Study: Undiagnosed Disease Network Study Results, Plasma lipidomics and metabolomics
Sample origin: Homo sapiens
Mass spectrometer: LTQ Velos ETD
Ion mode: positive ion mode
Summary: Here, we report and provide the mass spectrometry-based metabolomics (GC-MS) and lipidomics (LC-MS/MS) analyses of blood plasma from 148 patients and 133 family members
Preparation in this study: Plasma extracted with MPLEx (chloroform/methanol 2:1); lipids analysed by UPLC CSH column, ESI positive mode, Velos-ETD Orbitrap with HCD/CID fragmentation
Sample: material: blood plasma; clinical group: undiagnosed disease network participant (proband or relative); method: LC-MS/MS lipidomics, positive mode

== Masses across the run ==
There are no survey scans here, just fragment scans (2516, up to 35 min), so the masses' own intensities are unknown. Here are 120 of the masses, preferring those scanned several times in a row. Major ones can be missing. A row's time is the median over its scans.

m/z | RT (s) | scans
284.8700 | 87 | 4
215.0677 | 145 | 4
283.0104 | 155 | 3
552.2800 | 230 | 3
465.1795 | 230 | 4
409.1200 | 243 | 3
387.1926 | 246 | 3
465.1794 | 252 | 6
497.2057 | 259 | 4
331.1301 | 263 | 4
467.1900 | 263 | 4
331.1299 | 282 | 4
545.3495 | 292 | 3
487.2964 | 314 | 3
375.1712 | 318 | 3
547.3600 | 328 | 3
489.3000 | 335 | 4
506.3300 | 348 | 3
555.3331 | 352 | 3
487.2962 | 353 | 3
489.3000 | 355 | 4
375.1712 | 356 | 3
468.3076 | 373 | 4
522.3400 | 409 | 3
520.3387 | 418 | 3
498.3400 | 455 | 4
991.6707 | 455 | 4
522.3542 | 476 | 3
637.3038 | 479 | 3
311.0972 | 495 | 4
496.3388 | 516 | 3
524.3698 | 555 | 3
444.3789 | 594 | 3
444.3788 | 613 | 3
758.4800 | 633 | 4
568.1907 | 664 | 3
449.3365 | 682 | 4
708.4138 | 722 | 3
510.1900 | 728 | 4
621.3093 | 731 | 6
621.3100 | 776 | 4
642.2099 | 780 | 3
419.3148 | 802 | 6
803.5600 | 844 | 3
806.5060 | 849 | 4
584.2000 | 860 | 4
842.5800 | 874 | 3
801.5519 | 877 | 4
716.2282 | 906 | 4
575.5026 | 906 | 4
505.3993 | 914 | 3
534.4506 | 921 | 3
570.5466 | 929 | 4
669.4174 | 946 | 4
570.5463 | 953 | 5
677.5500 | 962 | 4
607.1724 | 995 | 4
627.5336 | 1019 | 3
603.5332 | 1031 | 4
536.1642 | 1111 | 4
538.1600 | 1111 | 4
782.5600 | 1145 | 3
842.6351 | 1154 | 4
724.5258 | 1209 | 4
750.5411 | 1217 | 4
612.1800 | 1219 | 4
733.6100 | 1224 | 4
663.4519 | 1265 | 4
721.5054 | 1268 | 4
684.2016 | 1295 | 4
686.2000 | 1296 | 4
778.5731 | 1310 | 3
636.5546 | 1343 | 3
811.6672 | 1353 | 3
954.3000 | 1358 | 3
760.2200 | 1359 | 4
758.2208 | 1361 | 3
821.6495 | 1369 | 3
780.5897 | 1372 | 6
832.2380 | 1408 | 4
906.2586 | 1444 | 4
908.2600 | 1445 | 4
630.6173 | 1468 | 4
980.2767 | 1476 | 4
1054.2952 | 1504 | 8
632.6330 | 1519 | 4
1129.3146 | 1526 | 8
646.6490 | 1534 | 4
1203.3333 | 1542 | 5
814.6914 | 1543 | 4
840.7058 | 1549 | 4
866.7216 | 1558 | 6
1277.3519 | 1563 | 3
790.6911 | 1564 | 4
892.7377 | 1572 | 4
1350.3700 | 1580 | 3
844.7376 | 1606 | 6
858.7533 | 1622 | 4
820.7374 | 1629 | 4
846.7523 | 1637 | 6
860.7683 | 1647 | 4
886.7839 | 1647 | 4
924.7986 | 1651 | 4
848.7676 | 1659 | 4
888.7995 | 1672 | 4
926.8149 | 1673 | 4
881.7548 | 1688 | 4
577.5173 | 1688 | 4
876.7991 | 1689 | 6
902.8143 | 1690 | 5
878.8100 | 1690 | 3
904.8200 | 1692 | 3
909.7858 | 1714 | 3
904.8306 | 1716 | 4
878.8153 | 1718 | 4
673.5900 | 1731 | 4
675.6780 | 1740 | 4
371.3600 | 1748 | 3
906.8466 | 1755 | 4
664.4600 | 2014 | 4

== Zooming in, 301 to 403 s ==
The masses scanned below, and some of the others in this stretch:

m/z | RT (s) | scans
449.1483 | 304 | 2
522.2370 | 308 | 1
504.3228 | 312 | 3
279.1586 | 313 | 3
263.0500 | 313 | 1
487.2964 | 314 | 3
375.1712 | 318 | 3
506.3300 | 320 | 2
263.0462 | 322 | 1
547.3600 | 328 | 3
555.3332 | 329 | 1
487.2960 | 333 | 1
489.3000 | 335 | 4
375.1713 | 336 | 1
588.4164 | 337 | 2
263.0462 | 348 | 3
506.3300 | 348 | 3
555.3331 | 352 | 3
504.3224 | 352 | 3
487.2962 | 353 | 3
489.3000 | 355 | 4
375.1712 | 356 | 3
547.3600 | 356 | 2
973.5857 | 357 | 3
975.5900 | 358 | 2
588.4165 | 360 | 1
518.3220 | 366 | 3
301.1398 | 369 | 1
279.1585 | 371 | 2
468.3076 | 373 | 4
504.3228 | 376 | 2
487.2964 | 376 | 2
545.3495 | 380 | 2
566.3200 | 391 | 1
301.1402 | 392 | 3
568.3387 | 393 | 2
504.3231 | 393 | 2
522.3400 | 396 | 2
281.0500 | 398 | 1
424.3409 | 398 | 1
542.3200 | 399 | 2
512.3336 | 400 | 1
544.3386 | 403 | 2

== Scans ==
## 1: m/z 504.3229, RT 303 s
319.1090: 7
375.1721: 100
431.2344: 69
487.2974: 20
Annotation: Precursor loses NH3 to 487.2974. Ion formula probably C29H47NO4P+.
Ranked candidates for C29H43O4P [M+NH4]+: CC(C)(C)c1cc2c(c(C(C)(C)C)c1)OP(=O)(O)Oc1c(cc(C(C)(C)C)cc1C(C)(C)C)C2 0.47 | none of these 0.53

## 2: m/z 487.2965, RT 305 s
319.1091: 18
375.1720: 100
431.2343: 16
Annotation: Precursor loses C4H8 to 431.2343. Peaks explained: 431.2343 C25H36O4P+, 375.1720 C21H28O4P+, 319.1091 C17H20O4P+. Tentatively CC(C)(C)c1cc2c(c(C(C)(C)C)c1)OP(=O)(O)Oc1c(cc(C(C)(C)C)cc1C(C)(C)C)C2 (C29H43O4P, [M+H]+). Class: Organic phosphoric acids and derivatives.
Ranked candidates for C29H43O4P [M+H]+: CC(C)(C)c1cc2c(c(C(C)(C)C)c1)OP(=O)(O)Oc1c(cc(C(C)(C)C)cc1C(C)(C)C)C2 0.53 | CC(C)(C)c1ccc2c(C(C)(C)C)c1Cc1c(C(C)(C)C)ccc(c1C(C)(C)C)OP(=O)(O)O2 0.04 | COP1(=O)Oc2c(cc(C(C)(C)C)cc2C(C)(C)C)-c2cc(C(C)(C)C)cc(C(C)(C)C)c2O1 0.04 | CC(C)(C)c1cc2c(c(C(C)(C)C)c1)Cc1c(cc(C(C)(C)C)cc1C(C)(C)C)OP(=O)(O)O2 0.04 | none of these 0.35

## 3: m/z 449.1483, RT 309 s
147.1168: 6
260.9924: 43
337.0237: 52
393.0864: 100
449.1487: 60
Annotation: Precursor loses C4H8 to 393.0864. By mass alone: 147.1168 C11H15+. Formula candidates: C19H31O8P2+, score 0.41; C24H27NaO5P+, score 0.09.

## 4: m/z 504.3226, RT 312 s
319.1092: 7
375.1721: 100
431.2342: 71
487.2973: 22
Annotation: Precursor loses NH3 to 487.2973. Ion formula probably C29H47NO4P+.
Ranked candidates for C29H43O4P [M+NH4]+: CC(C)(C)c1cc2c(c(C(C)(C)C)c1)OP(=O)(O)Oc1c(cc(C(C)(C)C)cc1C(C)(C)C)C2 0.47 | none of these 0.53

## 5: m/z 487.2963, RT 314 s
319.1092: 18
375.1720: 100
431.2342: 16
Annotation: Precursor loses C4H8 to 431.2342. Tentatively CC(C)(C)c1cc2c(c(C(C)(C)C)c1)OP(=O)(O)Oc1c(cc(C(C)(C)C)cc1C(C)(C)C)C2 (C29H43O4P, [M+H]+). Class: Organic phosphoric acids and derivatives.
Ranked candidates for C29H43O4P [M+H]+: CC(C)(C)c1cc2c(c(C(C)(C)C)c1)OP(=O)(O)Oc1c(cc(C(C)(C)C)cc1C(C)(C)C)C2 0.54 | CC(C)(C)c1ccc2c(C(C)(C)C)c1Cc1c(C(C)(C)C)ccc(c1C(C)(C)C)OP(=O)(O)O2 0.04 | COP1(=O)Oc2c(cc(C(C)(C)C)cc2C(C)(C)C)-c2cc(C(C)(C)C)cc(C(C)(C)C)c2O1 0.04 | CC(C)(C)c1cc2c(c(C(C)(C)C)c1)Cc1c(cc(C(C)(C)C)cc1C(C)(C)C)OP(=O)(O)O2 0.04 | none of these 0.34

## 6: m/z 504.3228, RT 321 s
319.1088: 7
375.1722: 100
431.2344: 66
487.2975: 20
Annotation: Precursor loses NH3 to 487.2975. Ion formula probably C29H47NO4P+.
Ranked candidates for C29H43O4P [M+NH4]+: CC(C)(C)c1cc2c(c(C(C)(C)C)c1)OP(=O)(O)Oc1c(cc(C(C)(C)C)cc1C(C)(C)C)C2 0.47 | none of these 0.53

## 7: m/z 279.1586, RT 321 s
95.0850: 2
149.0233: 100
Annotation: [M+H]+ of C16H22O4; a weak lead is Dibutyl phthalate, CCCCOC(=O)c1ccccc1C(=O)OCCCC or something close to it. Class: Benzene and substituted derivatives.

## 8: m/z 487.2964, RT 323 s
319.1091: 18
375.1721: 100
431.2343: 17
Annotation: Precursor loses C4H8 to 431.2343. Tentatively CC(C)(C)c1cc2c(c(C(C)(C)C)c1)OP(=O)(O)Oc1c(cc(C(C)(C)C)cc1C(C)(C)C)C2 (C29H43O4P, [M+H]+). Class: Organic phosphoric acids and derivatives.
Ranked candidates for C29H43O4P [M+H]+: CC(C)(C)c1cc2c(c(C(C)(C)C)c1)OP(=O)(O)Oc1c(cc(C(C)(C)C)cc1C(C)(C)C)C2 0.54 | CC(C)(C)c1ccc2c(C(C)(C)C)c1Cc1c(C(C)(C)C)ccc(c1C(C)(C)C)OP(=O)(O)O2 0.04 | COP1(=O)Oc2c(cc(C(C)(C)C)cc2C(C)(C)C)-c2cc(C(C)(C)C)cc(C(C)(C)C)c2O1 0.04 | CC(C)(C)c1cc2c(c(C(C)(C)C)c1)Cc1c(cc(C(C)(C)C)cc1C(C)(C)C)OP(=O)(O)O2 0.04 | none of these 0.34

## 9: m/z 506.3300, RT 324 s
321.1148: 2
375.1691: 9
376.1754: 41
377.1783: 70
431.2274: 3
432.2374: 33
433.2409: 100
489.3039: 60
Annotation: Precursor loses NH3 to 489.3039.

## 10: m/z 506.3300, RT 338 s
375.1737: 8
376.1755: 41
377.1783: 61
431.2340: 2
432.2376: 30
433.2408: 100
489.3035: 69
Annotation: Precursor loses NH3 to 489.3035.

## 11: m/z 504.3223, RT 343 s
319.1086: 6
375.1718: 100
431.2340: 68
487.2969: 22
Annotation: Precursor loses NH3 to 487.2969. Ion formula probably C29H47NO4P+.
Ranked candidates for C29H43O4P [M+NH4]+: CC(C)(C)c1cc2c(c(C(C)(C)C)c1)OP(=O)(O)Oc1c(cc(C(C)(C)C)cc1C(C)(C)C)C2 0.47 | none of these 0.53

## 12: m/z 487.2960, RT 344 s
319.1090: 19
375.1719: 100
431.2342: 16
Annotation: Precursor loses C4H8 to 431.2342. Tentatively CC(C)(C)c1cc2c(c(C(C)(C)C)c1)OP(=O)(O)Oc1c(cc(C(C)(C)C)cc1C(C)(C)C)C2 (C29H43O4P, [M+H]+). Class: Organic phosphoric acids and derivatives.
Ranked candidates for C29H43O4P [M+H]+: CC(C)(C)c1cc2c(c(C(C)(C)C)c1)OP(=O)(O)Oc1c(cc(C(C)(C)C)cc1C(C)(C)C)C2 0.53 | CC(C)(C)c1ccc2c(C(C)(C)C)c1Cc1c(C(C)(C)C)ccc(c1C(C)(C)C)OP(=O)(O)O2 0.04 | COP1(=O)Oc2c(cc(C(C)(C)C)cc2C(C)(C)C)-c2cc(C(C)(C)C)cc(C(C)(C)C)c2O1 0.04 | CC(C)(C)c1cc2c(c(C(C)(C)C)c1)Cc1c(cc(C(C)(C)C)cc1C(C)(C)C)OP(=O)(O)O2 0.04 | none of these 0.35

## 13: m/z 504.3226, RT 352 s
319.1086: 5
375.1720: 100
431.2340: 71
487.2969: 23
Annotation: Precursor loses NH3 to 487.2969. Ion formula probably C29H47NO4P+.
Ranked candidates for C29H43O4P [M+NH4]+: CC(C)(C)c1cc2c(c(C(C)(C)C)c1)OP(=O)(O)Oc1c(cc(C(C)(C)C)cc1C(C)(C)C)C2 0.47 | none of these 0.53

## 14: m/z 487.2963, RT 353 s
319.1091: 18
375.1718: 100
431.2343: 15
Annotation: Precursor loses C4H8 to 431.2343. Fragment formulas: 431.2343 C25H36O4P+, 375.1718 C21H28O4P+, 319.1091 C17H20O4P+. Tentatively CC(C)(C)c1cc2c(c(C(C)(C)C)c1)OP(=O)(O)Oc1c(cc(C(C)(C)C)cc1C(C)(C)C)C2 (C29H43O4P, [M+H]+). Class: Organic phosphoric acids and derivatives.
Ranked candidates for C29H43O4P [M+H]+: CC(C)(C)c1cc2c(c(C(C)(C)C)c1)OP(=O)(O)Oc1c(cc(C(C)(C)C)cc1C(C)(C)C)C2 0.53 | CC(C)(C)c1ccc2c(C(C)(C)C)c1Cc1c(C(C)(C)C)ccc(c1C(C)(C)C)OP(=O)(O)O2 0.04 | COP1(=O)Oc2c(cc(C(C)(C)C)cc2C(C)(C)C)-c2cc(C(C)(C)C)cc(C(C)(C)C)c2O1 0.04 | CC(C)(C)c1cc2c(c(C(C)(C)C)c1)Cc1c(cc(C(C)(C)C)cc1C(C)(C)C)OP(=O)(O)O2 0.04 | none of these 0.35

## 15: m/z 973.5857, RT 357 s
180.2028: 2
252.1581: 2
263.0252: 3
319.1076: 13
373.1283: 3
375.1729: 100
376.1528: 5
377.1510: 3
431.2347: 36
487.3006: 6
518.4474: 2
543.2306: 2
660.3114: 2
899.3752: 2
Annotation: This mass peaks at the same time as that of scan 12, and together they fit one molecule, C29H43O4P, as [M+H]+ there and [2M+H]+ here. So this ion is probably C58H87O8P2+.

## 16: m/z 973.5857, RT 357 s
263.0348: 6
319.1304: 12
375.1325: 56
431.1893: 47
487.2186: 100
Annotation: This mass peaks at the same time as that of scan 12, and the two masses fit one molecule, C29H43O4P, as [M+H]+ there and [2M+H]+ here. That would make the ion C58H87O8P2+.

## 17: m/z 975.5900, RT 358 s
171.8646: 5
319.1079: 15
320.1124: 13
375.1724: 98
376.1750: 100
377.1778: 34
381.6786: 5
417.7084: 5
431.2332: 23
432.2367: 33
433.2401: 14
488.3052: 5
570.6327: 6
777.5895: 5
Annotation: Ion formula probably C58H87O8P2+. What was isolated is the M+2 isotope of that ion.

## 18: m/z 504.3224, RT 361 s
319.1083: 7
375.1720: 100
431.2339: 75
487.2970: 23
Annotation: Precursor loses NH3 to 487.2970. Fragment formulas: 487.2970 C29H44O4P+, 431.2339 C25H36O4P+, 375.1720 C21H28O4P+. Ion formula probably C29H47NO4P+.
Ranked candidates for C29H43O4P [M+NH4]+: CC(C)(C)c1cc2c(c(C(C)(C)C)c1)OP(=O)(O)Oc1c(cc(C(C)(C)C)cc1C(C)(C)C)C2 0.47 | none of these 0.53

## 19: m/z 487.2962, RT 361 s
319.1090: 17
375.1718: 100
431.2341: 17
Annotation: Precursor loses C4H8 to 431.2341. Tentatively CC(C)(C)c1cc2c(c(C(C)(C)C)c1)OP(=O)(O)Oc1c(cc(C(C)(C)C)cc1C(C)(C)C)C2 (C29H43O4P, [M+H]+). Class: Organic phosphoric acids and derivatives.
Ranked candidates for C29H43O4P [M+H]+: CC(C)(C)c1cc2c(c(C(C)(C)C)c1)OP(=O)(O)Oc1c(cc(C(C)(C)C)cc1C(C)(C)C)C2 0.54 | CC(C)(C)c1ccc2c(C(C)(C)C)c1Cc1c(C(C)(C)C)ccc(c1C(C)(C)C)OP(=O)(O)O2 0.04 | COP1(=O)Oc2c(cc(C(C)(C)C)cc2C(C)(C)C)-c2cc(C(C)(C)C)cc(C(C)(C)C)c2O1 0.04 | CC(C)(C)c1cc2c(c(C(C)(C)C)c1)Cc1c(cc(C(C)(C)C)cc1C(C)(C)C)OP(=O)(O)O2 0.04 | none of these 0.34

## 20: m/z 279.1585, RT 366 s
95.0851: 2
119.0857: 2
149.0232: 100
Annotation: [M+H]+ of C16H22O4; a weak lead is Dibutyl phthalate, CCCCOC(=O)c1ccccc1C(=O)OCCCC or something close to it. Class: Benzene and substituted derivatives.

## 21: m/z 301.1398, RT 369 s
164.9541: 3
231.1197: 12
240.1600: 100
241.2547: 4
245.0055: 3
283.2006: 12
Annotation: The ion is C16H22NaO4+. This ion alone may not settle the call.

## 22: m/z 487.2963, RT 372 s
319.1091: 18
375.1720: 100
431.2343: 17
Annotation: Precursor loses C4H8 to 431.2343. Fragment formulas: 431.2343 C25H36O4P+, 375.1720 C21H28O4P+, 319.1091 C17H20O4P+. Tentatively CC(C)(C)c1cc2c(c(C(C)(C)C)c1)OP(=O)(O)Oc1c(cc(C(C)(C)C)cc1C(C)(C)C)C2 (C29H43O4P, [M+H]+). Class: Organic phosphoric acids and derivatives.
Ranked candidates for C29H43O4P [M+H]+: CC(C)(C)c1cc2c(c(C(C)(C)C)c1)OP(=O)(O)Oc1c(cc(C(C)(C)C)cc1C(C)(C)C)C2 0.54 | CC(C)(C)c1ccc2c(C(C)(C)C)c1Cc1c(C(C)(C)C)ccc(c1C(C)(C)C)OP(=O)(O)O2 0.04 | COP1(=O)Oc2c(cc(C(C)(C)C)cc2C(C)(C)C)-c2cc(C(C)(C)C)cc(C(C)(C)C)c2O1 0.04 | CC(C)(C)c1cc2c(c(C(C)(C)C)c1)Cc1c(cc(C(C)(C)C)cc1C(C)(C)C)OP(=O)(O)O2 0.04 | none of these 0.34

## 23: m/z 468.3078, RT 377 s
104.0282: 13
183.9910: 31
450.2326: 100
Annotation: Ion formula probably C22H47NO7P+. A better scan would help confirm this. Much of the strong signal is not assigned to this ion.

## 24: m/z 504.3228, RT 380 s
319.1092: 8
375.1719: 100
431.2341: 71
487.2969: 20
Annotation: Precursor loses NH3 to 487.2969. Assigned product ions: 487.2969 C29H44O4P+, 431.2341 C25H36O4P+, 375.1719 C21H28O4P+, 319.1092 C17H20O4P+. Ion formula probably C29H47NO4P+.
Ranked candidates for C29H43O4P [M+NH4]+: CC(C)(C)c1cc2c(c(C(C)(C)C)c1)OP(=O)(O)Oc1c(cc(C(C)(C)C)cc1C(C)(C)C)C2 0.47 | none of these 0.53

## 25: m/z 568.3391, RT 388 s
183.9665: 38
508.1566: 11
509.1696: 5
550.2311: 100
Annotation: The ion is C30H51NO7P+. A better scan would help confirm this. Much of the strong signal is not assigned to this ion.

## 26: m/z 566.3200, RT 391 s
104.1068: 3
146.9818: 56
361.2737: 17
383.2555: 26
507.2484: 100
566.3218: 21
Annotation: Precursor loses C3H9N to 507.2484. Likely the lipid LPC 20:4 (C28H50NO7P, [M+Na]+).

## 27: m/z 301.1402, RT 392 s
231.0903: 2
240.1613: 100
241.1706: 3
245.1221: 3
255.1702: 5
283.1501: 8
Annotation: The ion is C16H22NaO4+. This ion alone may not settle the call.

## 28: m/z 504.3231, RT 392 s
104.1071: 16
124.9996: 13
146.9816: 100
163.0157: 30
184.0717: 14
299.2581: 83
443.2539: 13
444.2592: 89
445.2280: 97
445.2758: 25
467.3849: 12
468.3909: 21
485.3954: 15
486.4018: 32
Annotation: By mass alone: 104.1071 C5H14NO+. Often a marker: 104.1071 (choline); isomers are possible.

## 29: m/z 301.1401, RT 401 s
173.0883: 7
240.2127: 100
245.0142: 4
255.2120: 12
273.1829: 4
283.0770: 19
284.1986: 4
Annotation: The ion is C16H22NaO4+. This ion alone may not settle the call. Much of the strong signal is not assigned to this ion.

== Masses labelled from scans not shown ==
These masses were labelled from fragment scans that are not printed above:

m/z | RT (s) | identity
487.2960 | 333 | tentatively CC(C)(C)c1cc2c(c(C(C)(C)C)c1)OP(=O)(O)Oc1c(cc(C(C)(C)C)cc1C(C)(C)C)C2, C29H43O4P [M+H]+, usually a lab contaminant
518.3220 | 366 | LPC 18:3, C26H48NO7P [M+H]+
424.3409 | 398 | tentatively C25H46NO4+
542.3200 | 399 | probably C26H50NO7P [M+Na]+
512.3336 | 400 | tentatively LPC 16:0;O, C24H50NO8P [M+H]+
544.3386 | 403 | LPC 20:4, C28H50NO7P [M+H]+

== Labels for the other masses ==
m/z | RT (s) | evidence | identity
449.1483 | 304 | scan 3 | unassigned
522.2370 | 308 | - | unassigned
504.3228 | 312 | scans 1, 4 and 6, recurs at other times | tentatively C29H47NO4P+ (perhaps background, or a peak's tail)
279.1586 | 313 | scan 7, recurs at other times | tentatively Dibutyl phthalate or an isomer, C16H22O4 [M+H]+, usually a lab contaminant (perhaps background, or a peak's tail)
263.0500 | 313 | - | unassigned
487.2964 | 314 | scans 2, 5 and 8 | tentatively CC(C)(C)c1cc2c(c(C(C)(C)C)c1)OP(=O)(O)Oc1c(cc(C(C)(C)C)cc1C(C)(C)C)C2, C29H43O4P [M+H]+, usually a lab contaminant
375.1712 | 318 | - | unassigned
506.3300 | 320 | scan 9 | unassigned
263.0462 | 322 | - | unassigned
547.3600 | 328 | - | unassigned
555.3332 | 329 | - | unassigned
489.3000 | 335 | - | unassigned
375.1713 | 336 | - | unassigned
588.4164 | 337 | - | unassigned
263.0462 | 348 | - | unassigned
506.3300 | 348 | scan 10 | unassigned
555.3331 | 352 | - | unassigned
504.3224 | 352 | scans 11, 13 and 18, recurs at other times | tentatively C29H47NO4P+ (perhaps background, or a peak's tail)
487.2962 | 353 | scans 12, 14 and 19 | tentatively CC(C)(C)c1cc2c(c(C(C)(C)C)c1)OP(=O)(O)Oc1c(cc(C(C)(C)C)cc1C(C)(C)C)C2, C29H43O4P [M+H]+, usually a lab contaminant
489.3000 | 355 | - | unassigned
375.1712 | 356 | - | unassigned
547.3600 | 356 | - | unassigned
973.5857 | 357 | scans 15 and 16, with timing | probably [2M+H]+ of the molecule that gives 487.2962 (C29H43O4P), usually a lab contaminant
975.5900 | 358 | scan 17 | perhaps an isotope peak of C58H87O8P2+
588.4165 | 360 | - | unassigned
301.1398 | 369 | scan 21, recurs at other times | probably C16H22NaO4+ (perhaps background, or a peak's tail)
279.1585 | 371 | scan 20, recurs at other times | tentatively Dibutyl phthalate or an isomer, C16H22O4 [M+H]+, usually a lab contaminant (perhaps background, or a peak's tail)
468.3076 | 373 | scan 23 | tentatively C22H47NO7P+ (the spectrum may be mixed)
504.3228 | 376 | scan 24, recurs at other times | tentatively C29H47NO4P+ (perhaps background, or a peak's tail)
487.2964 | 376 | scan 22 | tentatively CC(C)(C)c1cc2c(c(C(C)(C)C)c1)OP(=O)(O)Oc1c(cc(C(C)(C)C)cc1C(C)(C)C)C2, C29H43O4P [M+H]+, usually a lab contaminant
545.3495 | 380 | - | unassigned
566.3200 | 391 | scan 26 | likely LPC 20:4, C28H50NO7P [M+Na]+
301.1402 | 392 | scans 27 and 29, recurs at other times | probably C16H22NaO4+ (perhaps background, or a peak's tail)
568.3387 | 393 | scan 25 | probably C30H51NO7P+ (the spectrum may be mixed)
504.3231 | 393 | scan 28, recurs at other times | unassigned (perhaps background, or a peak's tail)
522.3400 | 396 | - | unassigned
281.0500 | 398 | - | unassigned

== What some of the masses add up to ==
- At 353 s, 2 masses probably come from one molecule, tentatively CC(C)(C)c1cc2c(c(C(C)(C)C)c1)OP(=O)(O)Oc1c(cc(C(C)(C)C)cc1C(C)(C)C)C2 (C29H43O4P), usually a lab contaminant: 487.2962 [M+H]+ and 973.5857 [2M+H]+.